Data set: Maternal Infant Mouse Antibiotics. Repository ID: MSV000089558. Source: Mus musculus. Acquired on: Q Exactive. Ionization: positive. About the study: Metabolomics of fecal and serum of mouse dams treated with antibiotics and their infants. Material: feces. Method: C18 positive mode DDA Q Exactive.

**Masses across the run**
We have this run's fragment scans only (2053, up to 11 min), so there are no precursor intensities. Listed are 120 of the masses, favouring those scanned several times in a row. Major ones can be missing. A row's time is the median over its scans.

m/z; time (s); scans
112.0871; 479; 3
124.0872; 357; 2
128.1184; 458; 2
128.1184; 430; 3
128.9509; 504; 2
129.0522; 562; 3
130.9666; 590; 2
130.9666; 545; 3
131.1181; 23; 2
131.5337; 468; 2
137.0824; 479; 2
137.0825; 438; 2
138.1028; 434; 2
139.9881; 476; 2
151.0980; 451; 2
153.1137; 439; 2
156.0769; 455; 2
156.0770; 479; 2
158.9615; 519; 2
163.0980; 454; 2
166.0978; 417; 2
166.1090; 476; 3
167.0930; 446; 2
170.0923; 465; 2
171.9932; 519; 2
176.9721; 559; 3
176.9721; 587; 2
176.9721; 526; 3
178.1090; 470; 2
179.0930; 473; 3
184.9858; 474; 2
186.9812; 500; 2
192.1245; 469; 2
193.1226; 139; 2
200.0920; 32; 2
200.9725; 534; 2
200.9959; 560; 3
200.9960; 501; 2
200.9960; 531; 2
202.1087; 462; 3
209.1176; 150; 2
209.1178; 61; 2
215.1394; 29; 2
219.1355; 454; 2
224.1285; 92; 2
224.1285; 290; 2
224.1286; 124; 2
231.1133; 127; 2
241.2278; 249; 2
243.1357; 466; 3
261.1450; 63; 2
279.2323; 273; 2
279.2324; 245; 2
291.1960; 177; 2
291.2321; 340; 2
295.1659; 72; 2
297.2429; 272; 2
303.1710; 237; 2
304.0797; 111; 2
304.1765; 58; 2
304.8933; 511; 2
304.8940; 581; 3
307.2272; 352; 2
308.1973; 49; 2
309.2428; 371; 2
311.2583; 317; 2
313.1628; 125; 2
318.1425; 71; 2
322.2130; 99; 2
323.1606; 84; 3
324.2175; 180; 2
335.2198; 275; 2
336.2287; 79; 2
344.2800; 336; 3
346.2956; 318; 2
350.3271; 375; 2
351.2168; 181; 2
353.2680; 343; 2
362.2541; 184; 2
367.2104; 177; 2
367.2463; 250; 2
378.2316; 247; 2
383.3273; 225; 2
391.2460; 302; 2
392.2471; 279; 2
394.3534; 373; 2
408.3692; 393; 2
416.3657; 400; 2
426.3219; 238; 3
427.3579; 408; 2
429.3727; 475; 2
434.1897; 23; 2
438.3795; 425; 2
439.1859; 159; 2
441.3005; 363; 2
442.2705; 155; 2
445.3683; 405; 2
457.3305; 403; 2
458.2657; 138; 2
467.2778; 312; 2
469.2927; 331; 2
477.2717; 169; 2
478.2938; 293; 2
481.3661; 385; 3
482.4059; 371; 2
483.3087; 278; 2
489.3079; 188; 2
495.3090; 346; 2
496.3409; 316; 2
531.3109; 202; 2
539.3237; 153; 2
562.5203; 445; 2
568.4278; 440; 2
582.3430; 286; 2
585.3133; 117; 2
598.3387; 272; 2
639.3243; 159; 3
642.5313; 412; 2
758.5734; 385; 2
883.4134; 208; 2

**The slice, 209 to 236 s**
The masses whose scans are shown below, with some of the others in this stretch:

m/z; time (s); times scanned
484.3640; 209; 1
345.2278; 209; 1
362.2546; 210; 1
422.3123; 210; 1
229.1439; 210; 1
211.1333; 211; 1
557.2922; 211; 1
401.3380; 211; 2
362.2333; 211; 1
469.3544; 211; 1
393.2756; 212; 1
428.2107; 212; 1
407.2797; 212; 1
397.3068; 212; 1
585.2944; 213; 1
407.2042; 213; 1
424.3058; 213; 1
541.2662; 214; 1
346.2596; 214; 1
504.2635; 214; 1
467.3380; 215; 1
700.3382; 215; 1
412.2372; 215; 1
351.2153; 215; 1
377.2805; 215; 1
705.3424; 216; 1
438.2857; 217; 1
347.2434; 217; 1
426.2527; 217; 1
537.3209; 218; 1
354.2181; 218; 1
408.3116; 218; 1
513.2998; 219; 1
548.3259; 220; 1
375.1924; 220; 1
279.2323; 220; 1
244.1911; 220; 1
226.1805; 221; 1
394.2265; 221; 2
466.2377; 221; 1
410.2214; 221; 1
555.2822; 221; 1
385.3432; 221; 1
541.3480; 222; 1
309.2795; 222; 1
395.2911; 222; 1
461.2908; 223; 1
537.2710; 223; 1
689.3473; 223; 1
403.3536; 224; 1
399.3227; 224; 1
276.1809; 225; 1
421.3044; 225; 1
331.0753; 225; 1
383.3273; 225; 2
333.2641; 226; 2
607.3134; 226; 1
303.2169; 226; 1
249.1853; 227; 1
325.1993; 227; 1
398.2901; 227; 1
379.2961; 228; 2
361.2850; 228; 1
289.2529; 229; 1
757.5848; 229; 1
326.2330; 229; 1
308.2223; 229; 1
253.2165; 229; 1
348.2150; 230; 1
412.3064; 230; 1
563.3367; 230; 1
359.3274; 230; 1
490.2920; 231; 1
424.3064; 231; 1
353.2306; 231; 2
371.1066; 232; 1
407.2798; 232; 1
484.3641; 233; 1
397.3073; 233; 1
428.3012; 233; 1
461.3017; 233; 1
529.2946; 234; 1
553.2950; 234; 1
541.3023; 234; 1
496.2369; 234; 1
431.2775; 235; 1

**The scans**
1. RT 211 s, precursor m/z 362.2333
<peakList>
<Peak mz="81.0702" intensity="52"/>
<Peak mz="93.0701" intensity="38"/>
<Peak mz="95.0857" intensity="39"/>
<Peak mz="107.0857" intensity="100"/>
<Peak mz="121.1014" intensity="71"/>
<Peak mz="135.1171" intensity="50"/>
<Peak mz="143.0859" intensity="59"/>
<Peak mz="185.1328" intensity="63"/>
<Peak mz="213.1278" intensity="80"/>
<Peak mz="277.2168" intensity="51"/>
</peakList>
The ion is C21H32NO4+. Estimated probability 0.96.
Peak formulas, by exact mass: 277.2168: C18H29O2+ (loss of C3H3NO2); 213.1278: C15H17O+; 185.1328: C14H17+; 143.0859: C11H11+; 135.1171: C10H15+; 121.1014: C9H13+; 107.0857: C8H11+; 95.0857: C7H11+; 93.0701: C7H9+; 81.0702: C6H9+

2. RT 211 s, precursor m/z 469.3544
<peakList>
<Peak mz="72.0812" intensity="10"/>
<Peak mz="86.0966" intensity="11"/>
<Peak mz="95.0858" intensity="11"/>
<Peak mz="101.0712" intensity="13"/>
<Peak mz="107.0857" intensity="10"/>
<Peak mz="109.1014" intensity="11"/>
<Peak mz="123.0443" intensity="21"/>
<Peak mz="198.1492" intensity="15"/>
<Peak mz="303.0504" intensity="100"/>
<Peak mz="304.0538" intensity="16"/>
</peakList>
Small ions: 123.0443 C7H7O2+, 109.1014 C8H13+, 107.0857 C8H11+, 101.0712 C4H9N2O+, 95.0858 C7H11+, 86.0966 C5H12N+, 72.0812 C4H10N+.

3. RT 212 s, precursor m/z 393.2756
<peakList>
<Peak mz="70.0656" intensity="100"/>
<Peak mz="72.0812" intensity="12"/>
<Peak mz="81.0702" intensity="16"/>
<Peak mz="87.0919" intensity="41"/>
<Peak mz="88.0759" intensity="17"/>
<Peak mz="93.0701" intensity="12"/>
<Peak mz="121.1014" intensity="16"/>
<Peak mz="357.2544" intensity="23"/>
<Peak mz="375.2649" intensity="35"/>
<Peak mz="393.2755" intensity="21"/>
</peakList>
The ion is C22H37N2O4+. Estimated probability 0.95.
Peak formulas, by exact mass: 393.2755: precursor; 375.2649: C22H35N2O3+ (loss of H2O); 357.2544: C22H33N2O2+ (loss of 2 H2O); 121.1014: C9H13+; 93.0701: C7H9+; 88.0759: C4H10NO+; 87.0919: C4H11N2+; 81.0702: C6H9+; 72.0812: C4H10N+; 70.0656: C4H8N+

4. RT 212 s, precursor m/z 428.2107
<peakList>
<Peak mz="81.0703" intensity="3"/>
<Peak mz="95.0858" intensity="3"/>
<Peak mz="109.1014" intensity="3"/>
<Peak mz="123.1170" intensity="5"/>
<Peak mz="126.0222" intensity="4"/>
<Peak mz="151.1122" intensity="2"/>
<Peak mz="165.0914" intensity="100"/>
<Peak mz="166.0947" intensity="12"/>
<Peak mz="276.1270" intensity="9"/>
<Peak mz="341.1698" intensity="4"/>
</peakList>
The ion is C21H34NO6S+. Estimated probability 1.00. Likely class: Benzopyrans.
Peak formulas, by exact mass: 276.1270: C12H22NO4S+; 165.0914: C10H13O2+; 126.0222: C2H8NO3S+; 123.1170: C9H15+

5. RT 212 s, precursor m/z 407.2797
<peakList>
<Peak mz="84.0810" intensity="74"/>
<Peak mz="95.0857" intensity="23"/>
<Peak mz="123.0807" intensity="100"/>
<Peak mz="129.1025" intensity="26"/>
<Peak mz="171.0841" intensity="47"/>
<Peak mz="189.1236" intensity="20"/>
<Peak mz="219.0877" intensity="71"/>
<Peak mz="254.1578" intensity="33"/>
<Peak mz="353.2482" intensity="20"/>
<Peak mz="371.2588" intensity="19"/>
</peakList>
Losses from the precursor: 2 H2O to 371.2588, 3 H2O to 353.2482. Small ions: 129.1025 C6H13N2O+, 123.0807 C8H11O+, 95.0857 C7H11+, 84.0810 C5H10N+.

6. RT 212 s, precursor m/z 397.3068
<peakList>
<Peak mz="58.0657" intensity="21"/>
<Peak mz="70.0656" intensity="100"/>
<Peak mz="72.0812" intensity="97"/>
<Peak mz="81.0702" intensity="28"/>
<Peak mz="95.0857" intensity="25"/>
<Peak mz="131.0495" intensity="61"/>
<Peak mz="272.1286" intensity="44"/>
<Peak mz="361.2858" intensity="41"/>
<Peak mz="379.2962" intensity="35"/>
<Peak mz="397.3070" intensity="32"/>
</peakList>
C22H41N2O4+; most likely C22H40N2O4 as [M+H]+. No structure assigned. Estimated probability 0.77.
Peak formulas, by exact mass: 397.3070: precursor; 379.2962: C22H39N2O3+ (loss of H2O); 361.2858: C22H37N2O2+ (loss of 2 H2O); 131.0495: C9H7O+; 95.0857: C7H11+; 81.0702: C6H9+; 72.0812: C4H10N+; 70.0656: C4H8N+; 58.0657: C3H8N+

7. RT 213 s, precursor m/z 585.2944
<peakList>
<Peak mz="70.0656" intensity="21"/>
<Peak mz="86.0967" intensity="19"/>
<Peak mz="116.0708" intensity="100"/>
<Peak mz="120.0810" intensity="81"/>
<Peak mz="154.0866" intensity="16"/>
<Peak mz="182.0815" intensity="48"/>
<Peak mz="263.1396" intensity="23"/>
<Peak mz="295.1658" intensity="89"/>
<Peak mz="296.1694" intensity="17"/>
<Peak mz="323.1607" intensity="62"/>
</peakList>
C30H41N4O8+; most likely C30H40N4O8 as [M+H]+. No structure assigned. Estimated probability 0.77.
Peak formulas, by exact mass: 323.1607: C16H23N2O5+; 295.1658: C15H23N2O4+; 263.1396: C14H19N2O3+; 182.0815: C9H12NO3+; 154.0866: C8H12NO2+; 120.0810: C8H10N+; 116.0708: C5H10NO2+; 86.0967: C5H12N+; 70.0656: C4H8N+

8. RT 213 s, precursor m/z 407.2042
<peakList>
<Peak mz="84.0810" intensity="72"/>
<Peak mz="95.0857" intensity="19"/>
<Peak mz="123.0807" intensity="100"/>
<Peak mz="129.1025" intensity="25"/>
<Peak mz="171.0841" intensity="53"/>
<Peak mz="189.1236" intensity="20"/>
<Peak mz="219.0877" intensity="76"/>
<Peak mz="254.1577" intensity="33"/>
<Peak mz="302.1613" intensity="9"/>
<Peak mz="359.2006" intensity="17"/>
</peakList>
C18H35N2O4S2+; most likely C18H34N2O4S2 as [M+H]+. No structure assigned. Estimated probability 0.92.
Chance of each structure for C18H34N2O4S2 [M+H]+: CSCCC(CCCCC(=O)NCCCCC(NC(C)=O)C(=O)O)SC (in silico) 0.12; none of these 0.88
Peak formulas, by exact mass: 359.2006: C17H31N2O4S+ (loss of CH4S); 302.1613: C15H28NOS2+; 254.1577: C14H24NOS+; 219.0877: C10H19OS2+; 189.1236: C8H17N2O3+; 171.0841: C9H15OS+; 129.1025: C6H13N2O+; 123.0807: C8H11O+; 95.0857: C7H11+; 84.0810: C5H10N+

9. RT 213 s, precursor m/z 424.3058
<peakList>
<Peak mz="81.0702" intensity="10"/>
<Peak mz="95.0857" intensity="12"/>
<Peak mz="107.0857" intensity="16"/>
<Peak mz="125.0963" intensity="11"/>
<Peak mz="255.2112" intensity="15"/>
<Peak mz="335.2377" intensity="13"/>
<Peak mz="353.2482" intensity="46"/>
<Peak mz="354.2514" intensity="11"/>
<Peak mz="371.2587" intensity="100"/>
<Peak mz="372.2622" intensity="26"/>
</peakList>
Best ion formula, uncertain: C24H42NO5+. Estimated probability 0.86.
Peak formulas, by exact mass: 371.2587: C24H35O3+ (loss of 2 H2O + NH3); 353.2482: C24H33O2+; 335.2377: C24H31O+; 125.0963: C8H13O+; 107.0857: C8H11+; 95.0857: C7H11+; 81.0702: C6H9+

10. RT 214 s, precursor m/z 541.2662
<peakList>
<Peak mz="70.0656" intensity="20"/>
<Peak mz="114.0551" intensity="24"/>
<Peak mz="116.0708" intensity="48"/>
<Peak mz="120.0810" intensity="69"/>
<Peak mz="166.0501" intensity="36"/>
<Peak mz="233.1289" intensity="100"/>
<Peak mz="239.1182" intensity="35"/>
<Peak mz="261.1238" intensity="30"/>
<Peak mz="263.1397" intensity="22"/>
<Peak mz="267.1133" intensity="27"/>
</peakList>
Small ions: 120.0810 C8H10N+, 116.0708 C5H10NO2+, 114.0551 C5H8NO2+, 70.0656 C4H8N+. Ranked ion formulas (unconfirmed): C28H37N4O7+ 0.33.

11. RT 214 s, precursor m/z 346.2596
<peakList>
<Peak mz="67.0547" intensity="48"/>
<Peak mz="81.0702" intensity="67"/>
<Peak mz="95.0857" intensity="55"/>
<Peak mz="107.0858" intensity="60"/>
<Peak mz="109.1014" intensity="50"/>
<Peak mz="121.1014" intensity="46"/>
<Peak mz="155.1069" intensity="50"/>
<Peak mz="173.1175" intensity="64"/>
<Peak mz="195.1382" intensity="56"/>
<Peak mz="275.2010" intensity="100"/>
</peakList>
C18H36NO5+; most likely C18H32O5 as [M+NH4]+. No structure assigned. Estimated probability 0.98. Likely class: Fatty Acyls.
Peak formulas, by exact mass: 275.2010: C18H27O2+; 173.1175: C9H17O3+; 155.1069: C9H15O2+; 121.1014: C9H13+; 109.1014: C8H13+; 107.0858: C8H11+; 95.0857: C7H11+; 81.0702: C6H9+; 67.0547: C5H7+

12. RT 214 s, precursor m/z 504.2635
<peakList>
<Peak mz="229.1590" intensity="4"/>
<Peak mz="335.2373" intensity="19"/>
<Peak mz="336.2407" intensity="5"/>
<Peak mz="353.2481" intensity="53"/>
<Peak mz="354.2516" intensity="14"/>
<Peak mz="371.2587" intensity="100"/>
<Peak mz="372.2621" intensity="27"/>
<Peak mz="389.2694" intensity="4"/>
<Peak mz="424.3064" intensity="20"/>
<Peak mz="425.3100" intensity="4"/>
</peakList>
Best ion formula, uncertain: C24H42NO8S+.

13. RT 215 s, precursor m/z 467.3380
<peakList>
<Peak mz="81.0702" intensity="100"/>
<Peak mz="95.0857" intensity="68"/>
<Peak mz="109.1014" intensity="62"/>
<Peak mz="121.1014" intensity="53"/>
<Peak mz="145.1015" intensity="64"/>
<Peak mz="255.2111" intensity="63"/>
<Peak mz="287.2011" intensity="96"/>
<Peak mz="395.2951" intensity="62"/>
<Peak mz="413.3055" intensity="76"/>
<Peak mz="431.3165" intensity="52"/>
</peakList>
Best ion formula, uncertain: C27H47O6+. Estimated probability 0.53.
Peak formulas, by exact mass: 431.3165: C27H43O4+ (loss of 2 H2O); 413.3055: C27H41O3+ (loss of 3 H2O); 395.2951: C27H39O2+; 255.2111: C19H27+; 145.1015: C11H13+; 121.1014: C9H13+; 109.1014: C8H13+; 95.0857: C7H11+; 81.0702: C6H9+

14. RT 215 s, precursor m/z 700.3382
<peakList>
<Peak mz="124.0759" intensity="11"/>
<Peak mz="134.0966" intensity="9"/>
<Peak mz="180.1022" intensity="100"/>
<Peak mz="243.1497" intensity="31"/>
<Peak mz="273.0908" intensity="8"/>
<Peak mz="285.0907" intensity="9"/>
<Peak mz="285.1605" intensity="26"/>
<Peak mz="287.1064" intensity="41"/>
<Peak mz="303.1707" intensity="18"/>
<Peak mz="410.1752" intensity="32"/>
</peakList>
C35H50N5O8S+; most likely C35H49N5O8S as [M+H]+. No structure assigned. Estimated probability 0.91.
Chance of each structure for C35H49N5O8S [M+H]+: CCC1=C(C)C(Cc2[nH]c(Cc3[nH]c(CC4NC(=O)C(C)=C4CC)c(C)c3CCC(=O)O)c(CCC(=O)NCCS(=O)(=O)O)c2C)NC1=O (in silico) 0.06; CCC1=C(C)C(Cc2[nH]c(Cc3[nH]c(CC4NC(=O)C(C)=C4CC)c(C)c3CCC(=O)NCCS(=O)(=O)O)c(CCC(=O)O)c2C)NC1=O (in silico) 0.05; none of these 0.89
Peak formulas, by exact mass: 410.1752: C19H28N3O5S+; 303.1707: C17H23N2O3+; 243.1497: C15H19N2O+; 180.1022: C10H14NO2+; 134.0966: C9H12N+; 124.0759: C7H10NO+

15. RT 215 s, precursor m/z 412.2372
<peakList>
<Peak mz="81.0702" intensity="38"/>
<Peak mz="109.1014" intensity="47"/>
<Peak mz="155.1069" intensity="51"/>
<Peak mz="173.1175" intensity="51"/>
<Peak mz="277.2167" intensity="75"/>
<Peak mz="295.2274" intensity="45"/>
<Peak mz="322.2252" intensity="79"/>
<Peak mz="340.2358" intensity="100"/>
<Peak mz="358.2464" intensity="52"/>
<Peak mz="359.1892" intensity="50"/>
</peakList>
Best ion formula, uncertain: C18H38NO7S+. Another ion of the same compound would help confirm this. Estimated probability 0.79.
Peak formulas, by exact mass: 359.1892: C18H31O5S+ (loss of 2 H2O + NH3); 173.1175: C9H17O3+; 155.1069: C9H15O2+; 109.1014: C8H13+; 81.0702: C6H9+

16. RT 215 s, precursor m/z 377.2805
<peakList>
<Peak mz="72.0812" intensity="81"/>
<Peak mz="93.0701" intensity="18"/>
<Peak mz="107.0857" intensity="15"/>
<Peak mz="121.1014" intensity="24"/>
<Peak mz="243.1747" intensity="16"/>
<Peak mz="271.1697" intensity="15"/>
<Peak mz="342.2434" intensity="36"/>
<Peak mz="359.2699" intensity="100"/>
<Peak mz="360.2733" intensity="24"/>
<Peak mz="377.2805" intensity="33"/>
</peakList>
C22H37N2O3+; most likely C22H36N2O3 as [M+H]+. No structure assigned. Estimated probability 0.95.
Peak formulas, by exact mass: 377.2805: precursor; 359.2699: C22H35N2O2+ (loss of H2O); 342.2434: C22H32NO2+ (loss of H2O + NH3); 243.1747: C17H23O+; 121.1014: C9H13+; 107.0857: C8H11+; 93.0701: C7H9+; 72.0812: C4H10N+

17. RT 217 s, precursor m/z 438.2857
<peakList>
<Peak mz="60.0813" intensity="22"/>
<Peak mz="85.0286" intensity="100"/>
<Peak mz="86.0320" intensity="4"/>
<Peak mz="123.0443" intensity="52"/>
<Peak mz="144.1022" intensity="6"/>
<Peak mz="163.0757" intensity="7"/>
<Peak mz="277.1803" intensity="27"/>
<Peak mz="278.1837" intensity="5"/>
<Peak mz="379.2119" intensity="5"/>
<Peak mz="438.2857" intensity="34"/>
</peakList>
Fragments are those of a acylcarnitine. Mass fits CAR 17:4;O2, C24H39NO6, as [M+H]+.
Peak formulas, by exact mass: 438.2857: precursor; 379.2119: C21H31O6+ (loss of C3H9N); 277.1803: C17H25O3+; 163.0757: C10H11O2+; 144.1022: C7H14NO2+; 123.0443: C7H7O2+; 85.0286: C4H5O2+; 60.0813: C3H10N+

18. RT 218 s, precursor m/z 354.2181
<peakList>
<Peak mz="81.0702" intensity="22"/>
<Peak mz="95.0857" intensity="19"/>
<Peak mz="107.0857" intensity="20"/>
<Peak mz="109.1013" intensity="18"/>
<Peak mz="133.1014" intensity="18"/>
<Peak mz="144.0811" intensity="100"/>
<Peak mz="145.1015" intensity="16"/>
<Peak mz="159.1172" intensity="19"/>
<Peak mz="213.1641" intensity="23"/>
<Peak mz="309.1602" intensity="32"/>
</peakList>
Best ion formula, uncertain: C21H28N3O2+. Estimated probability 0.57.
Peak formulas, by exact mass: 309.1602: C19H21N2O2+ (loss of C2H7N); 213.1641: C16H21+; 159.1172: C12H15+; 145.1015: C11H13+; 144.0811: C10H10N+; 133.1014: C10H13+; 109.1013: C8H13+; 107.0857: C8H11+; 95.0857: C7H11+; 81.0702: C6H9+

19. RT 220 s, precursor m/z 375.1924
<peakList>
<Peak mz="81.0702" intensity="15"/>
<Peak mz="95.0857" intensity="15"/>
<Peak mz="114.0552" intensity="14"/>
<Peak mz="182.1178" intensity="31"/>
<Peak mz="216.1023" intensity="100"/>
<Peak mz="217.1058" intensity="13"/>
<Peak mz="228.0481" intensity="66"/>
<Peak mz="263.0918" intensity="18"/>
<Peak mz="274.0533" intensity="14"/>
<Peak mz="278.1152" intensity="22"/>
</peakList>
C20H27N2O5+; most likely C20H26N2O5 as [M+H]+. No structure assigned. Estimated probability 0.97. Likely class: Carboxylic acids and derivatives.
Peak formulas, by exact mass: 278.1152: C15H18O5+•; 263.0918: C14H15O5+; 216.1023: C13H14NO2+; 182.1178: C10H16NO2+; 114.0552: C5H8NO2+; 95.0857: C7H11+; 81.0702: C6H9+

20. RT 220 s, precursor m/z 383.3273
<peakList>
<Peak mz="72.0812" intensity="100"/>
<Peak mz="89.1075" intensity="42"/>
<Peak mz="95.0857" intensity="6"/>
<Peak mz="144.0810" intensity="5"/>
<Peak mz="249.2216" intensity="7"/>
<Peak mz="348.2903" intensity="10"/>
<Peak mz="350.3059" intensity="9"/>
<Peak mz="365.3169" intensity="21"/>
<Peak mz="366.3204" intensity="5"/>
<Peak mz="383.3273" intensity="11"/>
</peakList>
The ion is C22H43N2O3+. Estimated probability 0.96.
Peak formulas, by exact mass: 383.3273: precursor; 365.3169: C22H41N2O2+ (loss of H2O); 348.2903: C22H38NO2+ (loss of H2O + NH3); 249.2216: C17H29O+; 144.0810: C10H10N+; 95.0857: C7H11+; 89.1075: C4H13N2+; 72.0812: C4H10N+

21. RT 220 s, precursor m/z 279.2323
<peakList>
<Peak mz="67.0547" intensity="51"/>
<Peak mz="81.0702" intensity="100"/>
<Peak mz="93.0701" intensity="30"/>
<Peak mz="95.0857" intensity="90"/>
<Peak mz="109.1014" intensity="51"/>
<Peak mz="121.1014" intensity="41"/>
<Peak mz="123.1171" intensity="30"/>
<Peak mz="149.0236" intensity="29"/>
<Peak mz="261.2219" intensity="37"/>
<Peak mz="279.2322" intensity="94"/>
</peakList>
The ion is C18H31O2+. Estimated probability 1.00.
Peak formulas, by exact mass: 279.2322: precursor; 261.2219: C18H29O+ (loss of H2O); 123.1171: C9H15+; 121.1014: C9H13+; 109.1014: C8H13+; 95.0857: C7H11+; 93.0701: C7H9+; 81.0702: C6H9+; 67.0547: C5H7+

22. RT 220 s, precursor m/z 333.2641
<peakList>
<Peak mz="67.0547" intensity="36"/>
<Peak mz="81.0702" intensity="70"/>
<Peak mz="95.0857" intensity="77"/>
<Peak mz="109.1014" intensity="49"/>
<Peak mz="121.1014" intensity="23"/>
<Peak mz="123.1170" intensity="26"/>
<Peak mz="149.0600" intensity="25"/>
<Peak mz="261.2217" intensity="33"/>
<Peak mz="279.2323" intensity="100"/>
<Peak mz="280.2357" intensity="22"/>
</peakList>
C18H37O5+; most likely C18H36O5 as [M+H]+. No structure assigned. Estimated probability 0.96.
Chance of each structure for C18H36O5 [M+H]+: CCCCCC(O)C(O)CC(O)CCCCCCCCC(=O)O (in silico) 0.05; 9,10,13-trihydroxystearic acid, CCCCCC(O)CCC(O)C(O)CCCCCCCC(=O)O 0.04; 9,12,13-trihydroxyoctadecanoic acid, CCCCCC(O)C(O)CCC(O)CCCCCCCC(=O)O (in silico) 0.03; none of these 0.88
Peak formulas, by exact mass: 279.2323: C18H31O2+ (loss of 3 H2O); 261.2217: C18H29O+; 123.1170: C9H15+; 121.1014: C9H13+; 109.1014: C8H13+; 95.0857: C7H11+; 81.0702: C6H9+; 67.0547: C5H7+

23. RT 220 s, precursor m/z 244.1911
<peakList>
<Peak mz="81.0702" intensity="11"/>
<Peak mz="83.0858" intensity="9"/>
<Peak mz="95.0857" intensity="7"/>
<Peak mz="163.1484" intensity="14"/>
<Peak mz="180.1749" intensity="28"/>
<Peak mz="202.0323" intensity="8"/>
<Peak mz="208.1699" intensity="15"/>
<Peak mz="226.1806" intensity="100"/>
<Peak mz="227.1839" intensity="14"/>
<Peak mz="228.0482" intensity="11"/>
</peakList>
C13H26NO3+; most likely C13H25NO3 as [M+H]+. No structure assigned. Estimated probability 0.97. Likely class: Fatty Acyls.
Chance of each structure for C13H25NO3 [M+H]+: 13-amino-13-oxotridecanoic acid, NC(=O)CCCCCCCCCCCC(=O)O (in silico) 0.21; none of these 0.79
Peak formulas, by exact mass: 226.1806: C13H24NO2+ (loss of H2O); 208.1699: C13H22NO+ (loss of 2 H2O); 180.1749: C12H22N+ (loss of CH2O2 + H2O); 163.1484: C12H19+; 95.0857: C7H11+; 83.0858: C6H11+; 81.0702: C6H9+

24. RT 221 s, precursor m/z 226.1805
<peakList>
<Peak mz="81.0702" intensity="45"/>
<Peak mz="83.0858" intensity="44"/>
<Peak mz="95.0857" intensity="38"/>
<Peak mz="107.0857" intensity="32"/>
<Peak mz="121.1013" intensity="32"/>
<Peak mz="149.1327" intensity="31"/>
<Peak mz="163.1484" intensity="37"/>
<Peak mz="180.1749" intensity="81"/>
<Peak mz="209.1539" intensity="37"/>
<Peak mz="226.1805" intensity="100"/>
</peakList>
Comes out with scan 23, and together they fit one molecule, C13H25NO3, as [M+H]+ there and [M+H-H2O]+ here. That would make the ion C13H24NO2+.
Peak formulas, by exact mass: 226.1805: precursor; 180.1749: C12H22N+ (loss of CH2O2); 163.1484: C12H19+ (loss of CH5NO2); 121.1013: C9H13+; 107.0857: C8H11+; 95.0857: C7H11+; 83.0858: C6H11+; 81.0702: C6H9+

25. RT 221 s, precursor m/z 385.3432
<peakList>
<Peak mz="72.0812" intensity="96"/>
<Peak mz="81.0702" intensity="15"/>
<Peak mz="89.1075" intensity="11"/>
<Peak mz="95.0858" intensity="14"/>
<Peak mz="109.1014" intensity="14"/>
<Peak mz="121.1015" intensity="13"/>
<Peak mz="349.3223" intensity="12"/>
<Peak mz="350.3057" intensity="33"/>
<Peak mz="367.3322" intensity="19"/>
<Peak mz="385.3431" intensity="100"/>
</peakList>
The ion is C22H45N2O3+. Estimated probability 1.00.
Peak formulas, by exact mass: 385.3431: precursor; 367.3322: C22H43N2O2+ (loss of H2O); 350.3057: C22H40NO2+ (loss of H2O + NH3); 349.3223: C22H41N2O+ (loss of 2 H2O); 121.1015: C9H13+; 109.1014: C8H13+; 95.0858: C7H11+; 89.1075: C4H13N2+; 81.0702: C6H9+; 72.0812: C4H10N+

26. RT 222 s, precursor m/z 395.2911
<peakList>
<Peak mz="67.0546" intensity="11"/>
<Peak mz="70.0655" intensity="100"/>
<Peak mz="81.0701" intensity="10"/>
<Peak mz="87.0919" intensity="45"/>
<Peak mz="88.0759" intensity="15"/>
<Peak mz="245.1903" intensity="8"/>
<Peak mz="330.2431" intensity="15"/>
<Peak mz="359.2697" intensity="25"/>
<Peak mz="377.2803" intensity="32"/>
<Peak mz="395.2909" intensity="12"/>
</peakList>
C22H39N2O4+; most likely C22H38N2O4 as [M+H]+. No structure assigned. Estimated probability 0.84.
Peak formulas, by exact mass: 395.2909: precursor; 377.2803: C22H37N2O3+ (loss of H2O); 359.2697: C22H35N2O2+ (loss of 2 H2O); 330.2431: C21H32NO2+; 245.1903: C17H25O+; 88.0759: C4H10NO+; 87.0919: C4H11N2+; 81.0701: C6H9+; 70.0655: C4H8N+; 67.0546: C5H7+

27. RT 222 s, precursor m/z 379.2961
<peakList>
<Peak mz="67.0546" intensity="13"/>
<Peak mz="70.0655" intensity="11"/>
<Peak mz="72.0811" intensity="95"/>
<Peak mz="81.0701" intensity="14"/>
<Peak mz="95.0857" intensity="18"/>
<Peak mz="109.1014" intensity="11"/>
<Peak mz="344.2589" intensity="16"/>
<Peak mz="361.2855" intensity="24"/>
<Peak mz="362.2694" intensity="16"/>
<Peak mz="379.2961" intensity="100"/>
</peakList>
The ion is C22H39N2O3+. Estimated probability 0.98.
Peak formulas, by exact mass: 379.2961: precursor; 362.2694: C22H36NO3+ (loss of NH3); 361.2855: C22H37N2O2+ (loss of H2O); 344.2589: C22H34NO2+ (loss of H2O + NH3); 109.1014: C8H13+; 95.0857: C7H11+; 81.0701: C6H9+; 72.0811: C4H10N+; 70.0655: C4H8N+; 67.0546: C5H7+

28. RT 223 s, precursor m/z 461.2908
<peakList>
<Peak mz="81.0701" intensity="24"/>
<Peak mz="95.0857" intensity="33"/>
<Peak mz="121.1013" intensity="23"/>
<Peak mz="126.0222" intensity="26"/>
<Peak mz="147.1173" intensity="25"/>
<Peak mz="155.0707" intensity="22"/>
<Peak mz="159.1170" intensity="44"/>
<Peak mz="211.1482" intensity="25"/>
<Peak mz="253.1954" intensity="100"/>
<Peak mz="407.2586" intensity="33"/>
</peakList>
The ion is C27H41O6+. Estimated probability 0.99.
Peak formulas, by exact mass: 407.2586: C27H35O3+ (loss of 3 H2O); 253.1954: C19H25+; 211.1482: C16H19+; 159.1170: C12H15+; 155.0707: C8H11O3+; 147.1173: C11H15+; 121.1013: C9H13+; 95.0857: C7H11+; 81.0701: C6H9+

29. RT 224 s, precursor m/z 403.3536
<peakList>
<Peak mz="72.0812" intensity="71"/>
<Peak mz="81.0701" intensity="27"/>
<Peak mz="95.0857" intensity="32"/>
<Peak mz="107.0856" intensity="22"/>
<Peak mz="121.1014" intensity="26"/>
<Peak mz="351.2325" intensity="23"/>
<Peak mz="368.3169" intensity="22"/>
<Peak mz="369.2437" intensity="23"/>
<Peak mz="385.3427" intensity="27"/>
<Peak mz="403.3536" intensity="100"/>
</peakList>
The ion is C22H47N2O4+. Estimated probability 0.98.
Peak formulas, by exact mass: 403.3536: precursor; 385.3427: C22H45N2O3+ (loss of H2O); 368.3169: C22H42NO3+ (loss of H2O + NH3); 121.1014: C9H13+; 107.0856: C8H11+; 95.0857: C7H11+; 81.0701: C6H9+; 72.0812: C4H10N+

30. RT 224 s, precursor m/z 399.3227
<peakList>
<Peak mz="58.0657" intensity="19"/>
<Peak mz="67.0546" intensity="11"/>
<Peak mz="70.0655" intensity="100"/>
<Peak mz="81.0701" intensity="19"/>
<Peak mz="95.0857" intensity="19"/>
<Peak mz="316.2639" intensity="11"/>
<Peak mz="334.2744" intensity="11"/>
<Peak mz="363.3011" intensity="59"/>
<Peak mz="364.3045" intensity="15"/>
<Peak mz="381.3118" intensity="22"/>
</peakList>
C22H43N2O4+; most likely C22H42N2O4 as [M+H]+. No structure assigned. Estimated probability 0.92.
Peak formulas, by exact mass: 381.3118: C22H41N2O3+ (loss of H2O); 363.3011: C22H39N2O2+ (loss of 2 H2O); 334.2744: C21H36NO2+; 316.2639: C21H34NO+; 95.0857: C7H11+; 81.0701: C6H9+; 70.0655: C4H8N+; 67.0546: C5H7+; 58.0657: C3H8N+

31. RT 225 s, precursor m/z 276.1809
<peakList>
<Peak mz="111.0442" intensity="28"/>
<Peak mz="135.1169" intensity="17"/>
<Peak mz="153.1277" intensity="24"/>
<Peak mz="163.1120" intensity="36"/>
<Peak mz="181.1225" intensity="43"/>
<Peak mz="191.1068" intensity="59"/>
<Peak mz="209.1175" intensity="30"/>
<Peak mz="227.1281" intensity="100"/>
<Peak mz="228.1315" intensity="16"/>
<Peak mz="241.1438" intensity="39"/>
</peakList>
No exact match. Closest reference: 4-Oxododecanedioic acid, O=C(O)CCCCCCCC(=O)CCC(=O)O ([M+NH4]+ 262.1649), shifted by +14.0157 (+CH2). So [M+NH4]+ of C13H22O5. Reads as one more CH2 (methylated form or homolog). The scaffold is a hypothesis.
Peak formulas, by exact mass: 241.1438: C13H21O4+ (loss of H2O + NH3); 227.1281: C12H19O4+; 209.1175: C12H17O3+; 191.1068: C12H15O2+; 181.1225: C11H17O2+; 163.1120: C11H15O+; 153.1277: C10H17O+; 135.1169: C10H15+; 111.0442: C6H7O2+

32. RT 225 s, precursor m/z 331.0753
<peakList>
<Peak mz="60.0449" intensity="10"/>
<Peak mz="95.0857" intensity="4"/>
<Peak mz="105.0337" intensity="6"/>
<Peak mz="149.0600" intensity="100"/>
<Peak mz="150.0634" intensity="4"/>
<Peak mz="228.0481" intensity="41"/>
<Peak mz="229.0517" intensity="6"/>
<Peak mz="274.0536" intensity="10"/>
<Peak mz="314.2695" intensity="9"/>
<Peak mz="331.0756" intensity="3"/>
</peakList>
Ranked ion formulas (unconfirmed): C16H15N2O4S+ 0.79; C10H16N2NaO9+ 0.21. If right, neutral C16H14N2O4S, [M+H]+. Under C16H15N2O4S+: assigned ions: 274.0536 C14H12NO3S+, 228.0481 C13H10NOS+, 149.0600 C9H9O2+, 105.0337 C7H5O+, 60.0449 C2H6NO+.

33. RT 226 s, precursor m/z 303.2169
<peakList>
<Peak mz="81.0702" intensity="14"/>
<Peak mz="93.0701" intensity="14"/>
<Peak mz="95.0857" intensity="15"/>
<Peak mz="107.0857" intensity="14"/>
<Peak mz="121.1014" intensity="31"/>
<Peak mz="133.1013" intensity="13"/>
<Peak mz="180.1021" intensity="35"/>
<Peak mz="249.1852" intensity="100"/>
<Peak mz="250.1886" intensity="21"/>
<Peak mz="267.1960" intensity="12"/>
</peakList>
C16H31O5+; most likely C16H30O5 as [M+H]+. No structure assigned. Estimated probability 0.98.
Peak formulas, by exact mass: 267.1960: C16H27O3+ (loss of 2 H2O); 249.1852: C16H25O2+ (loss of 3 H2O); 133.1013: C10H13+; 121.1014: C9H13+; 107.0857: C8H11+; 95.0857: C7H11+; 93.0701: C7H9+; 81.0702: C6H9+

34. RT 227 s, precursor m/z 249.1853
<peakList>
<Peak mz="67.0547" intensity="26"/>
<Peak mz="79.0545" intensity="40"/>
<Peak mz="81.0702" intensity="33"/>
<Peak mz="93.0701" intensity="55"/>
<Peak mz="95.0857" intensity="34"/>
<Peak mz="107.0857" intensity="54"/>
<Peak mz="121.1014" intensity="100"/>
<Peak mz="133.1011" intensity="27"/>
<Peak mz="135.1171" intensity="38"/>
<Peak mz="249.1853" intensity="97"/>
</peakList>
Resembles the [M+H-H2O]+ spectrum of FA 18:3;O (m/z 277.2162); the precursor differs by -C2H4. That gives C16H25O2+. Treat the relationship as a lead only.
Peak formulas, by exact mass: 249.1853: precursor; 135.1171: C10H15+; 133.1011: C10H13+; 121.1014: C9H13+; 107.0857: C8H11+; 95.0857: C7H11+; 93.0701: C7H9+; 81.0702: C6H9+; 79.0545: C6H7+; 67.0547: C5H7+

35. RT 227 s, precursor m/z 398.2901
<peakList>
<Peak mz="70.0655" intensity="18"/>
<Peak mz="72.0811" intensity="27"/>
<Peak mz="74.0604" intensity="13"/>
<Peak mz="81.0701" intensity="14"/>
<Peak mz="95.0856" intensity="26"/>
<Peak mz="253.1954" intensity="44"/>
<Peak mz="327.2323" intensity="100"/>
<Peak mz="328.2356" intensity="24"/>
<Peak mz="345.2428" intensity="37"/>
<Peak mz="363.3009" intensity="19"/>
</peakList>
The ion is C22H40NO5+. Estimated probability 1.00. Likely class: Steroids and steroid derivatives.
Peak formulas, by exact mass: 345.2428: C22H33O3+ (loss of 2 H2O + NH3); 327.2323: C22H31O2+; 253.1954: C19H25+; 95.0856: C7H11+; 81.0701: C6H9+

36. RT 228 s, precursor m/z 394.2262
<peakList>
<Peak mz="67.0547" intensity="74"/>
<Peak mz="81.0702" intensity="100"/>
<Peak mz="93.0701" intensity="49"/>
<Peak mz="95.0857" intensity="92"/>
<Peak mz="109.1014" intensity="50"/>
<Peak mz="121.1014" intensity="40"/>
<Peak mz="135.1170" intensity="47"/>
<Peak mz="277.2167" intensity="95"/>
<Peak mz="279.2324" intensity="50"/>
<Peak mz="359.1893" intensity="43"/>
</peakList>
The ion is C18H36NO6S+. Estimated probability 0.97.
Peak formulas, by exact mass: 359.1893: C18H31O5S+ (loss of H2O + NH3); 135.1170: C10H15+; 121.1014: C9H13+; 109.1014: C8H13+; 95.0857: C7H11+; 93.0701: C7H9+; 81.0702: C6H9+; 67.0547: C5H7+

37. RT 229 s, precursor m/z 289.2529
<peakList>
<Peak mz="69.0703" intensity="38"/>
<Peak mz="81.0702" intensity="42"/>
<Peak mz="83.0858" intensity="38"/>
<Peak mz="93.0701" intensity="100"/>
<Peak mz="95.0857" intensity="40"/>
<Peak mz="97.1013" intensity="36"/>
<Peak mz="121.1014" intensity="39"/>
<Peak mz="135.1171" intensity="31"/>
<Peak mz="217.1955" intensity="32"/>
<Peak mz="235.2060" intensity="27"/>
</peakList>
The ion is C20H33O+. Estimated probability 1.00.
Peak formulas, by exact mass: 235.2060: C16H27O+ (loss of C4H6); 217.1955: C16H25+ (loss of C4H8O); 135.1171: C10H15+; 121.1014: C9H13+; 97.1013: C7H13+; 95.0857: C7H11+; 93.0701: C7H9+; 83.0858: C6H11+; 81.0702: C6H9+; 69.0703: C5H9+

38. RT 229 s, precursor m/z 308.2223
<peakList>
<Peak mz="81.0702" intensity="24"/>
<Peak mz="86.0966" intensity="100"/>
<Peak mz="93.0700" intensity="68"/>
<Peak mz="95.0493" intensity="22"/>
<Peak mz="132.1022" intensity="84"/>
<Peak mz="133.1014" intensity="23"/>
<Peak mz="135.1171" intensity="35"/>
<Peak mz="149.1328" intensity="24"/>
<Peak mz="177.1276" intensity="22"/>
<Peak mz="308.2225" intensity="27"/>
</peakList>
The ion is C18H30NO3+. Estimated probability 1.00.
Chance of each structure for C18H31NO4 [M+H-H2O]+: N-[[3-Hydroxy-2-(2-pentenyl)cyclopentyl]acetyl]isoleucine, CCC=CCC1C(O)CCC1CC(=O)NC(C(=O)O)C(C)CC 0.20; none of these 0.80
Peak formulas, by exact mass: 308.2225: precursor; 177.1276: C12H17O+; 149.1328: C11H17+; 135.1171: C10H15+; 133.1014: C10H13+; 132.1022: C6H14NO2+; 95.0493: C6H7O+; 93.0700: C7H9+; 86.0966: C5H12N+; 81.0702: C6H9+

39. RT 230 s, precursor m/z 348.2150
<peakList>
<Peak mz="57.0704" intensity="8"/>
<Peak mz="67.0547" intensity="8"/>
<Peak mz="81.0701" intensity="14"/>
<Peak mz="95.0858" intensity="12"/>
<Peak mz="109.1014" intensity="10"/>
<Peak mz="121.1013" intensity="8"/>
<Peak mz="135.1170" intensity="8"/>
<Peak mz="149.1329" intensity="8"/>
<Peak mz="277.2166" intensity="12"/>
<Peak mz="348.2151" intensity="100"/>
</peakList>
The ion is C18H31NNaO4+. Another ion of the same compound would help confirm this. Estimated probability 0.98.
Peak formulas, by exact mass: 348.2151: precursor; 277.2166: C18H29O2+ (loss of H2NNaO2); 149.1329: C11H17+; 135.1170: C10H15+; 121.1013: C9H13+; 109.1014: C8H13+; 95.0858: C7H11+; 81.0701: C6H9+; 67.0547: C5H7+; 57.0704: C4H9+

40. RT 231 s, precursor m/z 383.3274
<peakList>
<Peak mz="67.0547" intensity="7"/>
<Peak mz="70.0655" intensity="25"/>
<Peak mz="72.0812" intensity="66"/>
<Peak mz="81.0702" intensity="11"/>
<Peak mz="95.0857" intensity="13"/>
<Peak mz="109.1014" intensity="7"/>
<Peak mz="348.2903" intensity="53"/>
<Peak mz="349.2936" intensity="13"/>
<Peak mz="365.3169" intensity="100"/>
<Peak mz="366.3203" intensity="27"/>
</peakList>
C22H43N2O3+; most likely C22H42N2O3 as [M+H]+. No structure assigned. Estimated probability 0.97.
Peak formulas, by exact mass: 365.3169: C22H41N2O2+ (loss of H2O); 348.2903: C22H38NO2+ (loss of H2O + NH3); 109.1014: C8H13+; 95.0857: C7H11+; 81.0702: C6H9+; 72.0812: C4H10N+; 70.0655: C4H8N+; 67.0547: C5H7+

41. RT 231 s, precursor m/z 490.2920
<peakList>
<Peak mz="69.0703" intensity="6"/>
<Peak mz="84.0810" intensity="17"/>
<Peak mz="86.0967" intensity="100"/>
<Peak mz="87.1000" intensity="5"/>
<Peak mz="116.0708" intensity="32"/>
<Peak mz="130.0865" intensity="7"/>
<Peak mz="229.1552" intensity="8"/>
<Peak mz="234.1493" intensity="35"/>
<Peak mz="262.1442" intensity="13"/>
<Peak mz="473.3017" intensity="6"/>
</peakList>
C26H40N3O6+; most likely C26H39N3O6 as [M+H]+. No structure assigned. Estimated probability 0.96.
Peak formulas, by exact mass: 262.1442: C15H20NO3+; 234.1493: C14H20NO2+; 229.1552: C11H21N2O3+; 130.0865: C6H12NO2+; 116.0708: C5H10NO2+; 86.0967: C5H12N+; 84.0810: C5H10N+; 69.0703: C5H9+

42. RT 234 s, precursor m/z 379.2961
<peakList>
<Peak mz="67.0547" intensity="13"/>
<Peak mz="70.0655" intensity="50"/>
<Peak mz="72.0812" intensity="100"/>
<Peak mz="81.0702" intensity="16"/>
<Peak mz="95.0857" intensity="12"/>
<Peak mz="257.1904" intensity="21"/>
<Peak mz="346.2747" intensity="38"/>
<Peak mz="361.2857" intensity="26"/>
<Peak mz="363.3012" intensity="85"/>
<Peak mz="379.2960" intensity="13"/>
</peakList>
Best ion formula, uncertain: C22H39N2O3+. Estimated probability 0.89.
Peak formulas, by exact mass: 379.2960: precursor; 361.2857: C22H37N2O2+ (loss of H2O); 95.0857: C7H11+; 81.0702: C6H9+; 72.0812: C4H10N+; 70.0655: C4H8N+; 67.0547: C5H7+

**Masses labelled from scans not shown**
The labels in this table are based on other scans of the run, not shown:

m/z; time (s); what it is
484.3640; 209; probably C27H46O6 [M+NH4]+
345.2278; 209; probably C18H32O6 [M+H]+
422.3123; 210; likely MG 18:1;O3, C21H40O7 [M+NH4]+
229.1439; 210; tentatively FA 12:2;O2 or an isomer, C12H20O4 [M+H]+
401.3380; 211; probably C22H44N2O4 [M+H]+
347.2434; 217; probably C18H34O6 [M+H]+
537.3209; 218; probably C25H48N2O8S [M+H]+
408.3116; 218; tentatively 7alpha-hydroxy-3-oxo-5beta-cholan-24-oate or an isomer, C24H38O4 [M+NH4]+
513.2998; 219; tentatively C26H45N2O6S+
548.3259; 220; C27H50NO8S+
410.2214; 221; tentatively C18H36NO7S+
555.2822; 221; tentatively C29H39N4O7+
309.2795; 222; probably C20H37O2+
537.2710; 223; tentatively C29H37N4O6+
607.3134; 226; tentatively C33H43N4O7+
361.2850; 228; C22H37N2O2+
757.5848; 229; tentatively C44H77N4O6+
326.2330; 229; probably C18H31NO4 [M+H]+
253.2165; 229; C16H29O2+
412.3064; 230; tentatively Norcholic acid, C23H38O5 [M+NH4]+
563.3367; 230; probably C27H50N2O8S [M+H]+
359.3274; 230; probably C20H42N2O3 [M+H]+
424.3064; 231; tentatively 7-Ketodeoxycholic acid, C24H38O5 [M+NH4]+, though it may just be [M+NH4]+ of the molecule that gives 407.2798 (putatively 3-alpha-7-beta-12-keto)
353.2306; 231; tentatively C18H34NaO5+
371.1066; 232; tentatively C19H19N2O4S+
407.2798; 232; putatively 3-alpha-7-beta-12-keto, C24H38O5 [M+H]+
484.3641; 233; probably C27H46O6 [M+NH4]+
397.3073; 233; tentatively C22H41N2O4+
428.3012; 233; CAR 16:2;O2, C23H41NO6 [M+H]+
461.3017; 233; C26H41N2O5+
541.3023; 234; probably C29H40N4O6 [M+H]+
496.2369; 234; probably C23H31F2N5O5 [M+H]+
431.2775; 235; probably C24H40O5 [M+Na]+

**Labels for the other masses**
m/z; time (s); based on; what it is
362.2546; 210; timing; probably [M+NH4]+ of the molecule that gives 345.2278 (C18H32O6)
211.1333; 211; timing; probably [M+H-H2O]+ of the molecule that gives 229.1439 (tentatively FA 12:2;O2 or an isomer)
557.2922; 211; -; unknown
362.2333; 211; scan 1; C21H32NO4+
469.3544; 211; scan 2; unknown
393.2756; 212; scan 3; C22H37N2O4+
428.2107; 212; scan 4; C21H34NO6S+
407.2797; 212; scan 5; unknown
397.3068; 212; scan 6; probably C22H40N2O4 [M+H]+
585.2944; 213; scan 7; probably C30H40N4O8 [M+H]+
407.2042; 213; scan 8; probably C18H34N2O4S2 [M+H]+
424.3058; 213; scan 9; tentatively C24H42NO5+
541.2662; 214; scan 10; unknown
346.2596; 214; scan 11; probably C18H32O5 [M+NH4]+
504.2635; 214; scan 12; tentatively C24H42NO8S+
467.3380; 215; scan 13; tentatively C27H47O6+
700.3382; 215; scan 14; probably C35H49N5O8S [M+H]+
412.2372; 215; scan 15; tentatively C18H38NO7S+
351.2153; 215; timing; probably [M+Na]+ of the molecule that gives 346.2596 (C18H32O5)
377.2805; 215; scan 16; probably C22H36N2O3 [M+H]+
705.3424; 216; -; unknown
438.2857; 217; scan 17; CAR 17:4;O2, C24H39NO6 [M+H]+
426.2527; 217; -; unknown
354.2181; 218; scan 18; tentatively C21H28N3O2+
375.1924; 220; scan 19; probably C20H26N2O5 [M+H]+
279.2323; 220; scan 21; C18H31O2+
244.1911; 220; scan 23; probably C13H25NO3 [M+H]+
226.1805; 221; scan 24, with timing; probably [M+H-H2O]+ of the molecule that gives 244.1911 (C13H25NO3)
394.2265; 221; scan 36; C18H36NO6S+
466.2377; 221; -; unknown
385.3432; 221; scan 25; C22H45N2O3+
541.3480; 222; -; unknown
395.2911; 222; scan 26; probably C22H38N2O4 [M+H]+
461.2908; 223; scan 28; C27H41O6+
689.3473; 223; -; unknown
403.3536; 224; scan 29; C22H47N2O4+
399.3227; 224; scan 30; probably C22H42N2O4 [M+H]+
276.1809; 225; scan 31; probably C13H22O5 [M+NH4]+
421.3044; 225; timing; probably [M+Na]+ of the molecule that gives 399.3227 (C22H42N2O4)
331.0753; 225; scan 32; unknown
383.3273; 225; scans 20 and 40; probably C22H42N2O3 [M+H]+
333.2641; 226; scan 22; probably C18H36O5 [M+H]+
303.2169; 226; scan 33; probably C16H30O5 [M+H]+
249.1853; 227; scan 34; C16H25O2+
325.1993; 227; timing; probably [M+Na]+ of the molecule that gives 303.2169 (C16H30O5)
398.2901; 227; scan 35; C22H40NO5+
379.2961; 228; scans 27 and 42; C22H39N2O3+
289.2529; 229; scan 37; C20H33O+
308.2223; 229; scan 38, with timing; probably [M+H-H2O]+ of the molecule that gives 326.2330 (C18H31NO4)
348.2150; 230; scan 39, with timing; probably [M+Na]+ of the molecule that gives 326.2330 (C18H31NO4)
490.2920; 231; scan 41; probably C26H39N3O6 [M+H]+
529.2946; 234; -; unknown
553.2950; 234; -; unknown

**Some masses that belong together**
- At 209 s, 2 masses probably come from one molecule, C18H32O6: 345.2278 [M+H]+ and 362.2546 [M+NH4]+.
- At 210 s, 2 masses probably come from one molecule, tentatively FA 12:2;O2 or an isomer (C12H20O4): 229.1439 [M+H]+ and 211.1333 [M+H-H2O]+.
- At 214 s, 2 masses probably come from one molecule, C18H32O5: 346.2596 [M+NH4]+ and 351.2153 [M+Na]+.
- At 220 s, 2 masses probably come from one molecule, C13H25NO3: 244.1911 [M+H]+ and 226.1805 [M+H-H2O]+.
- At 224 s, 2 masses probably come from one molecule, C22H42N2O4: 399.3227 [M+H]+ and 421.3044 [M+Na]+.
- At 226 s, 2 masses probably come from one molecule, C16H30O5: 303.2169 [M+H]+ and 325.1993 [M+Na]+.
- At 229 s, 3 masses probably come from one molecule, C18H31NO4: 326.2330 [M+H]+, 348.2150 [M+Na]+ and 308.2223 [M+H-H2O]+.